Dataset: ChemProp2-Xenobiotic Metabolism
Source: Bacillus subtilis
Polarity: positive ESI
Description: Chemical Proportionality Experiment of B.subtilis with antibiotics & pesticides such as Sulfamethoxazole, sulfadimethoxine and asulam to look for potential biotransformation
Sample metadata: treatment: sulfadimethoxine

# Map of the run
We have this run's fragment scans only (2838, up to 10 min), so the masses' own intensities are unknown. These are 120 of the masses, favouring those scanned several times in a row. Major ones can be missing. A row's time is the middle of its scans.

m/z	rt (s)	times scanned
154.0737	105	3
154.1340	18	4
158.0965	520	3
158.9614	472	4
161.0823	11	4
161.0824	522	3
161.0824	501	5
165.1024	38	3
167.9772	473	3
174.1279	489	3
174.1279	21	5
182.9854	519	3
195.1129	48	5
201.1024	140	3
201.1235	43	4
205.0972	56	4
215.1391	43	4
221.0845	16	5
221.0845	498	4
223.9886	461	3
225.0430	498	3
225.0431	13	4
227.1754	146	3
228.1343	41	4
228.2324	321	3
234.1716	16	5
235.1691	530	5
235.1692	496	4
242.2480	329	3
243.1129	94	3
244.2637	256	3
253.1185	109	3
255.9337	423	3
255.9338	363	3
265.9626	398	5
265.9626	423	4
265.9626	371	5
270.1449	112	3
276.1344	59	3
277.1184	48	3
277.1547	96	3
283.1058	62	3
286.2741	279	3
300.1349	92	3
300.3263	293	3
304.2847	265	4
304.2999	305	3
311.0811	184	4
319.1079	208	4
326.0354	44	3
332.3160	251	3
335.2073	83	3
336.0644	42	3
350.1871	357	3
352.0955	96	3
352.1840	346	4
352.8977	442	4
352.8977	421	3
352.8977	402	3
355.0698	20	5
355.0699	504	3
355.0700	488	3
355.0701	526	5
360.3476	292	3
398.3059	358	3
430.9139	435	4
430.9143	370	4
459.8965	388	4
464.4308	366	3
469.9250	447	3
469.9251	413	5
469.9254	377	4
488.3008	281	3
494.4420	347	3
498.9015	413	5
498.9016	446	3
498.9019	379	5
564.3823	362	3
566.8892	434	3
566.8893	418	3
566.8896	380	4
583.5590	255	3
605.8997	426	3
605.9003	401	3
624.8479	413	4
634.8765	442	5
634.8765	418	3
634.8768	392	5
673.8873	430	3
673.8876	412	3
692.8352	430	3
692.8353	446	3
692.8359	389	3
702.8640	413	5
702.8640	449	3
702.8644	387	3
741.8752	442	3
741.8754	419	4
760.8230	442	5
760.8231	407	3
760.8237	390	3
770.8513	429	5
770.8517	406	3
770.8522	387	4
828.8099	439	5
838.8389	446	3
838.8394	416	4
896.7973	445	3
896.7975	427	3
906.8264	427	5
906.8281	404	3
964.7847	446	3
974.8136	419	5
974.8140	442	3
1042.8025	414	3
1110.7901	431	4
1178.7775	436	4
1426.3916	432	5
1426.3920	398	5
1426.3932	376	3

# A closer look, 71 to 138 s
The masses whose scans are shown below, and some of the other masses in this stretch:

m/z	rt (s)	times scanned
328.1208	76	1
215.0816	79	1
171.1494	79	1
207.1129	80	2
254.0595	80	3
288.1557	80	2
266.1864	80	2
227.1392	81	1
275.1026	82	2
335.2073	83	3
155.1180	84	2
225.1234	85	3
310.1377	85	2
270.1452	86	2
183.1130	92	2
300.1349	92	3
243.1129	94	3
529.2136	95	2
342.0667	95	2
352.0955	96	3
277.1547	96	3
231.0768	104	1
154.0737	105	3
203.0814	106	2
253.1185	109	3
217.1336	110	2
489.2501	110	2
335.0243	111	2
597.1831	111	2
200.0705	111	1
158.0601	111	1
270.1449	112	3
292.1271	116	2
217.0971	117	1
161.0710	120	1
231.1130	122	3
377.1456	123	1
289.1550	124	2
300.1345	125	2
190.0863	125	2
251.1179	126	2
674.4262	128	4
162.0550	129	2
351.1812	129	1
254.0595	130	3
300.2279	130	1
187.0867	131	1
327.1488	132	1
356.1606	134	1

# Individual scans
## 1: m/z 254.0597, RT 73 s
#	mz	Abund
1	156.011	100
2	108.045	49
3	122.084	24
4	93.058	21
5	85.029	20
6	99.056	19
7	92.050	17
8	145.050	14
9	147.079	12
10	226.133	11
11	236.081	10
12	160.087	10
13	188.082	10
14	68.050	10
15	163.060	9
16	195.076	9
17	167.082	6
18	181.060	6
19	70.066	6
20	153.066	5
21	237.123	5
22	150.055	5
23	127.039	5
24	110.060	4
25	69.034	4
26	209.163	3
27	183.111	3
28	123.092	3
Likely formula C10H11N3O3S ([M+H]+, ion C10H12N3O3S+). Class: Benzene and substituted derivatives.
Assigned peaks: 68.050 C4H6N+; 70.066 C4H8N+; 85.029 C4H5O2+; 92.050 C6H6N+; 93.058 C6H7N+•; 99.056 C4H7N2O+; 108.045 C6H6NO+; 110.060 C6H8NO+; 122.084 C7H10N2+•; 127.039 C6H7O3+; 147.079 C8H9N3+•; 150.055 C8H8NO2+; 153.066 C7H9N2O2+; 156.011 C6H6NO2S+ (loss of C4H6N2O); 160.087 C9H10N3+ (loss of CH2O3S); 167.082 C8H11N2O2+ (loss of C2HNOS); 181.060 C8H9N2O3+ (loss of C2H3NS); 188.082 C10H10N3O+ (loss of H2O2S); 195.076 C9H11N2O3+ (loss of CHNS)

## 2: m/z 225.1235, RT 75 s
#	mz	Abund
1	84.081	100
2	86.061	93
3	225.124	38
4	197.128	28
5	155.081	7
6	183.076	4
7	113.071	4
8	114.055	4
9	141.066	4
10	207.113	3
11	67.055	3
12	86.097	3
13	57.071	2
Likely formula C11H16N2O3 ([M+H]+, ion C11H17N2O3+). Class: Carboxylic acids and derivatives.
Assigned peaks: 84.081 C5H10N+; 86.061 C4H8NO+; 113.071 C5H9N2O+; 155.081 C7H11N2O2+ (loss of C4H6O); 183.076 C8H11N2O3+ (loss of C3H6); 197.128 C10H17N2O2+ (loss of CO); 225.124 C11H17N2O3+ (precursor)

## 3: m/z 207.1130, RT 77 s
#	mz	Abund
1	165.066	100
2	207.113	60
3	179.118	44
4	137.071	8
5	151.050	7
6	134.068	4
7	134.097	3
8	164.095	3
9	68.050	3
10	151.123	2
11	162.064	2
The ion is C11H15N2O2+.
Assigned peaks: 137.071 C7H9N2O+ (loss of C4H6O); 151.050 C7H7N2O2+ (loss of C4H8); 165.066 C8H9N2O2+ (loss of C3H6); 179.118 C10H15N2O+ (loss of CO); 207.113 C11H15N2O2+ (precursor)

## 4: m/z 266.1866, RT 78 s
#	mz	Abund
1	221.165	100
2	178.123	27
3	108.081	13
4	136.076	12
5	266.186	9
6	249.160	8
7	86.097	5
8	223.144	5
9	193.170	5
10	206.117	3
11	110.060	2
Tentative composition C14H24N3O2+.
Assigned peaks: 86.097 C5H12N+; 108.081 C7H10N+; 136.076 C8H10NO+; 178.123 C11H16NO+ (loss of C3H8N2O); 193.170 C12H21N2+ (loss of C2H3NO2); 221.165 C13H21N2O+ (loss of CH3NO); 223.144 C12H19N2O2+ (loss of C2H5N); 249.160 C14H21N2O2+ (loss of NH3); 266.186 C14H24N3O2+ (precursor)

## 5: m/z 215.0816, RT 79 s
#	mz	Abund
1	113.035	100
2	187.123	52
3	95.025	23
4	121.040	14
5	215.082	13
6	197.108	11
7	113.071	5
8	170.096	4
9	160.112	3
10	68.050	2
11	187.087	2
Likely formula C12H10N2O2 ([M+H]+, ion C12H11N2O2+).
Assigned peaks: 95.025 C4H3N2O+; 113.035 C4H5N2O2+; 121.040 C6H5N2O+ (loss of C6H6O); 215.082 C12H11N2O2+ (precursor)
Structure candidates for C12H10N2O2 [M+H]+, most likely first: O=C(C=Cc1ccc(O)cc1)c1cnc[nH]1 (in silico) (0.16); none of these (0.84)

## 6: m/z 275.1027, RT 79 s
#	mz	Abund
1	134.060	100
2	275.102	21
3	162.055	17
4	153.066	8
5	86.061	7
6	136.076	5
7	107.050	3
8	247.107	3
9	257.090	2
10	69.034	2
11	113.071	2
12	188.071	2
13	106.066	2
Likely formula C14H14N2O4 ([M+H]+, ion C14H15N2O4+). Class: Carboxylic acids and derivatives.
Assigned peaks: 86.061 C4H8NO+; 134.060 C8H8NO+; 136.076 C8H10NO+; 153.066 C7H9N2O2+; 162.055 C9H8NO2+; 275.102 C14H15N2O4+ (precursor)
Structure candidates for C14H14N2O4 [M+H]+, most likely first: O=C1NC(=Cc2ccc(O)cc2)C(=O)N2CC(O)CC12 (in silico) (0.16); O=C1NC(=Cc2ccc(O)cc2)C(=O)N2CCC(O)C12 (in silico) (0.03); none of these (0.81)

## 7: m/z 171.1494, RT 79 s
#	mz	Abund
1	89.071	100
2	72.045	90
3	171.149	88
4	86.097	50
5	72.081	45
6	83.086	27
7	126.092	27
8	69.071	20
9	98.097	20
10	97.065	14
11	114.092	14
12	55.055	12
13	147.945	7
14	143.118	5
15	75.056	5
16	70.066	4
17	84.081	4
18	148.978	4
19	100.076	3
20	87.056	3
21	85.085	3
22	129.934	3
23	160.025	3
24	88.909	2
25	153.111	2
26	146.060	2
Likely formula C9H18N2O ([M+H]+, ion C9H19N2O+).
Assigned peaks: 55.055 C4H7+; 69.071 C5H9+; 70.066 C4H8N+; 72.045 C3H6NO+ (loss of C6H13N); 72.081 C4H10N+ (loss of C5H9NO); 75.056 C2H7N2O+ (loss of C7H12); 83.086 C6H11+ (loss of C3H8N2O); 84.081 C5H10N+ (loss of C4H9NO); 86.097 C5H12N+ (loss of C4H7NO); 89.071 C3H9N2O+ (loss of C6H10); 97.065 C6H9O+ (loss of C3H10N2); 98.097 C6H12N+ (loss of C3H7NO); 114.092 C6H12NO+ (loss of C3H7N); 126.092 C7H12NO+ (loss of C2H7N); 143.118 C7H15N2O+ (loss of C2H4); 171.149 C9H19N2O+ (precursor)
Structure candidates for C9H18N2O [M+H]+, most likely first: 3-Cyclohexyl-1,1-dimethylurea, CN(C)C(=O)NC1CCCCC1 (0.23); none of these (0.77)

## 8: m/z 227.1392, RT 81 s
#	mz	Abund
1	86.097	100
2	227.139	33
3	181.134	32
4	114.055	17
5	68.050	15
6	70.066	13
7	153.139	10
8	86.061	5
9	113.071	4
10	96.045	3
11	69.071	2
Likely formula C11H18N2O3 ([M+H]+, ion C11H19N2O3+). Class: Carboxylic acids and derivatives.
Assigned peaks: 68.050 C4H6N+; 70.066 C4H8N+; 86.061 C4H8NO+; 86.097 C5H12N+; 113.071 C5H9N2O+; 114.055 C5H8NO2+; 153.139 C9H17N2+ (loss of C2H2O3); 181.134 C10H17N2O+ (loss of CH2O2); 227.139 C11H19N2O3+ (precursor)
Structure candidates for C11H18N2O3 [M+H]+, most likely first: CC(C)CC1NC(=O)C2C(O)CCN2C1=O (0.07); CCC(C)C1NC(=O)C2C(O)CCN2C1=O (0.06); CC(C)CC1N=C(O)C2CCC(O)N2C1=O (0.05); Staphyloamide A, CCC(C)C1NC(=O)C2(O)CCCN2C1=O (0.04); none of these (0.78)

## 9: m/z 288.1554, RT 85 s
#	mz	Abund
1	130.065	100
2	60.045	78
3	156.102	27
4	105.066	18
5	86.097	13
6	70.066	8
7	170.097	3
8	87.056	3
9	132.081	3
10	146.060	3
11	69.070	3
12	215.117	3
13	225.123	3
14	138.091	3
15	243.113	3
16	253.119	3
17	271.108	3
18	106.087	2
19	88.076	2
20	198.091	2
The ion is C12H22N3O5+. Another ion of the same compound would help confirm this.
Assigned peaks: 60.045 C2H6NO+; 70.066 C4H8N+; 86.097 C5H12N+; 105.066 C3H9N2O2+; 130.065 C9H8N+; 156.102 C8H14NO2+

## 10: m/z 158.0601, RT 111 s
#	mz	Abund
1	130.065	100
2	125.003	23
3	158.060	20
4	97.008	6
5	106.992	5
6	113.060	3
The ion is C10H8NO+. Possibly formed in the source.
Assigned peaks: 130.065 C9H8N+ (loss of CO); 158.060 C10H8NO+ (precursor)

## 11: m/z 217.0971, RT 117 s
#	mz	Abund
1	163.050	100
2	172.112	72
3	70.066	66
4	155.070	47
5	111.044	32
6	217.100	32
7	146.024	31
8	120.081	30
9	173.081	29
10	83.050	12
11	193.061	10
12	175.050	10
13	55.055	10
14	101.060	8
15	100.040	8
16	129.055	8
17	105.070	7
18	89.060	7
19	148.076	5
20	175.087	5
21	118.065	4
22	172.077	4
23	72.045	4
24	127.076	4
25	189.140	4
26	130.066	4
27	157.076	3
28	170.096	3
The ion is C12H13N2O2+. Another ion of the same compound would help confirm this.
Assigned peaks: 55.055 C4H7+; 70.066 C4H8N+; 83.050 C5H7O+; 100.040 C4H6NO2+; 101.060 C5H9O2+; 105.070 C8H9+; 111.044 C6H7O2+; 118.065 C8H8N+ (loss of C4H5NO2); 120.081 C8H10N+ (loss of C4H3NO2); 148.076 C9H10NO+ (loss of C3H3NO); 163.050 C8H7N2O2+ (loss of C4H6); 175.050 C9H7N2O2+ (loss of C3H6); 217.100 C12H13N2O2+ (precursor)

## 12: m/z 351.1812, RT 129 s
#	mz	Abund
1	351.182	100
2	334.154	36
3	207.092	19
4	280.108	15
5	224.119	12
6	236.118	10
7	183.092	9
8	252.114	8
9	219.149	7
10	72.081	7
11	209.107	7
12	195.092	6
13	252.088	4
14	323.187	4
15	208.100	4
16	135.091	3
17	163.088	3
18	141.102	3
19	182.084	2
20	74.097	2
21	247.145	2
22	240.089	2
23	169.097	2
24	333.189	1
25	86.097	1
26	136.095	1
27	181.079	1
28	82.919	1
Tentative composition C20H23N4O2+.
Assigned peaks: 72.081 C4H10N+; 74.097 C4H12N+; 86.097 C5H12N+; 135.091 C8H11N2+; 141.102 C7H13N2O+; 163.088 C9H11N2O+; 169.097 C8H13N2O2+; 183.092 C12H11N2+; 195.092 C13H11N2+; 207.092 C14H11N2+; 209.107 C14H13N2+; 219.149 C13H19N2O+; 224.119 C14H14N3+; 236.118 C15H14N3+; 247.145 C14H19N2O2+; 252.114 C15H14N3O+ (loss of C5H9NO); 280.108 C16H14N3O2+ (loss of C4H9N); 323.187 C19H23N4O+ (loss of CO); 351.182 C20H23N4O2+ (precursor)

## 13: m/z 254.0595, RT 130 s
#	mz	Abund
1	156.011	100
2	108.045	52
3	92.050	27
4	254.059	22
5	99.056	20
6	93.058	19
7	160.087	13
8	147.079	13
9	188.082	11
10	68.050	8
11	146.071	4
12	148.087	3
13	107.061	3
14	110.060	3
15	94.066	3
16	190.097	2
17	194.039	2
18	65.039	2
Likely formula C10H11N3O3S ([M+H]+, ion C10H12N3O3S+). Class: Benzene and substituted derivatives.
Assigned peaks: 68.050 C4H6N+; 92.050 C6H6N+; 93.058 C6H7N+•; 99.056 C4H7N2O+; 108.045 C6H6NO+; 147.079 C8H9N3+•; 156.011 C6H6NO2S+ (loss of C4H6N2O); 160.087 C9H10N3+ (loss of CH2O3S); 188.082 C10H10N3O+ (loss of H2O2S); 254.059 C10H12N3O3S+ (precursor)

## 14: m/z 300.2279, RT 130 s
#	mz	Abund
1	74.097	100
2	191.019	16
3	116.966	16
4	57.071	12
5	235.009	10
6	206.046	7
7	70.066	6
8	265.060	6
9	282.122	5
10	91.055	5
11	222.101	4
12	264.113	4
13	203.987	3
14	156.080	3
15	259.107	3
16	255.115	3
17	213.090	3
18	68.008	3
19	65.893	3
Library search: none. No formula scored well. Small ions: 91.055 C7H7+, 74.097 C4H12N+.

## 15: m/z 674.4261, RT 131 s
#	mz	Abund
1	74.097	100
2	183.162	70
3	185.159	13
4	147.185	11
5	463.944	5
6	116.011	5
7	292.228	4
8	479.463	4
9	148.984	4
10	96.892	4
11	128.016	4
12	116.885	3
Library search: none. Candidate ion formulas, none certain: C38H60NO9+, score 0.39. Small ions: 74.097 C4H12N+.

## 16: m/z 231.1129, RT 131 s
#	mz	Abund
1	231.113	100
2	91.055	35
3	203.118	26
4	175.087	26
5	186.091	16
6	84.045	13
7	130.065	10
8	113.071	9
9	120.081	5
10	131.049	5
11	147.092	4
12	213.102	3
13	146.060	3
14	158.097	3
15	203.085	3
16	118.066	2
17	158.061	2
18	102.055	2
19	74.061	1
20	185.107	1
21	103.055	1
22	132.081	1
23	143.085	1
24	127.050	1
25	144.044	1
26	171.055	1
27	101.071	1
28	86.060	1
The ion is C13H15N2O2+.
Assigned peaks: 84.045 C4H6NO+; 91.055 C7H7+; 102.055 C4H8NO2+; 113.071 C5H9N2O+; 118.066 C8H8N+; 120.081 C8H10N+; 130.065 C9H8N+; 131.049 C9H7O+; 146.060 C9H8NO+ (loss of C4H7NO); 147.092 C9H11N2+ (loss of C4H4O2); 158.061 C10H8NO+ (loss of C3H7NO); 158.097 C11H12N+ (loss of C2H3NO2); 175.087 C10H11N2O+ (loss of C3H4O); 186.091 C12H12NO+ (loss of CH3NO); 203.118 C12H15N2O+ (loss of CO); 213.102 C13H13N2O+ (loss of H2O); 231.113 C13H15N2O2+ (precursor)

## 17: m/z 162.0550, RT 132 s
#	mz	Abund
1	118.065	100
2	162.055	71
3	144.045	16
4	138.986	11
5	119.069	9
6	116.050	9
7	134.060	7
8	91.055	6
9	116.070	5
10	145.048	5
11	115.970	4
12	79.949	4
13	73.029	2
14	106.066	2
Level 2: Indole-3-carboxylic acid | C9H7NO2 | [M+H]+ | c12ccccc1[nH]cc2C(=O)O No standard was run, so an isomer is possible. Compound class: Organoheterocyclic compounds / Indoles and derivatives.
Assigned peaks: 91.055 C7H7+ (loss of C2HNO2); 106.066 C7H8N+ (loss of C2O2); 116.050 C8H6N+ (loss of CH2O2); 118.065 C8H8N+ (loss of CO2); 134.060 C8H8NO+ (loss of CO); 144.045 C9H6NO+ (loss of H2O); 162.055 C9H8NO2+ (precursor)

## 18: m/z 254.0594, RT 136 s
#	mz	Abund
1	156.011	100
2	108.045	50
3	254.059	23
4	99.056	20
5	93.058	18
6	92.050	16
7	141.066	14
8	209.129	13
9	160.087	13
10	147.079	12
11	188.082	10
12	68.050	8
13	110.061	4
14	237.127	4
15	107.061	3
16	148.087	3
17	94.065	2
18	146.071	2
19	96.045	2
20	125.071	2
Likely formula C10H11N3O3S ([M+H]+, ion C10H12N3O3S+). Class: Benzene and substituted derivatives.
Assigned peaks: 68.050 C4H6N+; 92.050 C6H6N+; 93.058 C6H7N+•; 99.056 C4H7N2O+; 108.045 C6H6NO+; 110.061 C6H8NO+; 141.066 C6H9N2O2+; 147.079 C8H9N3+•; 156.011 C6H6NO2S+ (loss of C4H6N2O); 160.087 C9H10N3+ (loss of CH2O3S); 188.082 C10H10N3O+ (loss of H2O2S); 254.059 C10H12N3O3S+ (precursor)

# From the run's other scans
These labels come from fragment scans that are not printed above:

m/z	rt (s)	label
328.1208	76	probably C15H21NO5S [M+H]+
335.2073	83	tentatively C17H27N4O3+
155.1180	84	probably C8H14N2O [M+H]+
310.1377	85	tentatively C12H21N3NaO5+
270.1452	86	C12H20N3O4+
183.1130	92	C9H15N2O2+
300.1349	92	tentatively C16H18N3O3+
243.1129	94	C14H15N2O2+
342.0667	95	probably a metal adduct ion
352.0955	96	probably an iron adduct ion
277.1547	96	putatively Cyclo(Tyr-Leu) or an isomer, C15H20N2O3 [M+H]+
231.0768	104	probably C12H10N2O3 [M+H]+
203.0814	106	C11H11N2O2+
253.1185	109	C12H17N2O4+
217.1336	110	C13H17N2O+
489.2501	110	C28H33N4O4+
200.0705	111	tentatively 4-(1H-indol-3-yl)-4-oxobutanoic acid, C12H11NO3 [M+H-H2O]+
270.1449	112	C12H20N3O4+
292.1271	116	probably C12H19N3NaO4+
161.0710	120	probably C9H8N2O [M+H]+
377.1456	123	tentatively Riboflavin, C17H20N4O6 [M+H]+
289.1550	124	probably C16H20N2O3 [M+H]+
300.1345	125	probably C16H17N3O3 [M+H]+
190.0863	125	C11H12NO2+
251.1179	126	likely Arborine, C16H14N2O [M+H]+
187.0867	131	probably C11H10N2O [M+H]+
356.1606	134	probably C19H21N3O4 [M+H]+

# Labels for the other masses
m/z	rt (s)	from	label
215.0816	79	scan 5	probably C12H10N2O2 [M+H]+
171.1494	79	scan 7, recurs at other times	probably C9H18N2O [M+H]+ (perhaps background, or a peak's tail)
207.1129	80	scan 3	C11H15N2O2+
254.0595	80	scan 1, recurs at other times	probably C10H11N3O3S [M+H]+ (perhaps background, or a peak's tail)
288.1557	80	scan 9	probably C12H22N3O5+
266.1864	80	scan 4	tentatively C14H24N3O2+
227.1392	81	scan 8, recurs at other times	probably C11H18N2O3 [M+H]+ (perhaps background, or a peak's tail)
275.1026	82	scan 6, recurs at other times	probably C14H14N2O4 [M+H]+ (perhaps background, or a peak's tail)
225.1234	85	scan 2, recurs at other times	probably C11H16N2O3 [M+H]+ (perhaps background, or a peak's tail)
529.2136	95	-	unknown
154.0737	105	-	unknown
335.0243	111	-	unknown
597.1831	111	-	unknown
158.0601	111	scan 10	C10H8NO+
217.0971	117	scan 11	probably C12H13N2O2+
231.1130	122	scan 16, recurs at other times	C13H15N2O2+ (perhaps background, or a peak's tail)
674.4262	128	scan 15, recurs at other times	unknown (perhaps background, or a peak's tail)
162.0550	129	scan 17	putatively Indole-3-carboxylic acid, C9H7NO2 [M+H]+
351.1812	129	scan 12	tentatively C20H23N4O2+
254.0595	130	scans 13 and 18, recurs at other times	probably C10H11N3O3S [M+H]+ (perhaps background, or a peak's tail)
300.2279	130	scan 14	unknown
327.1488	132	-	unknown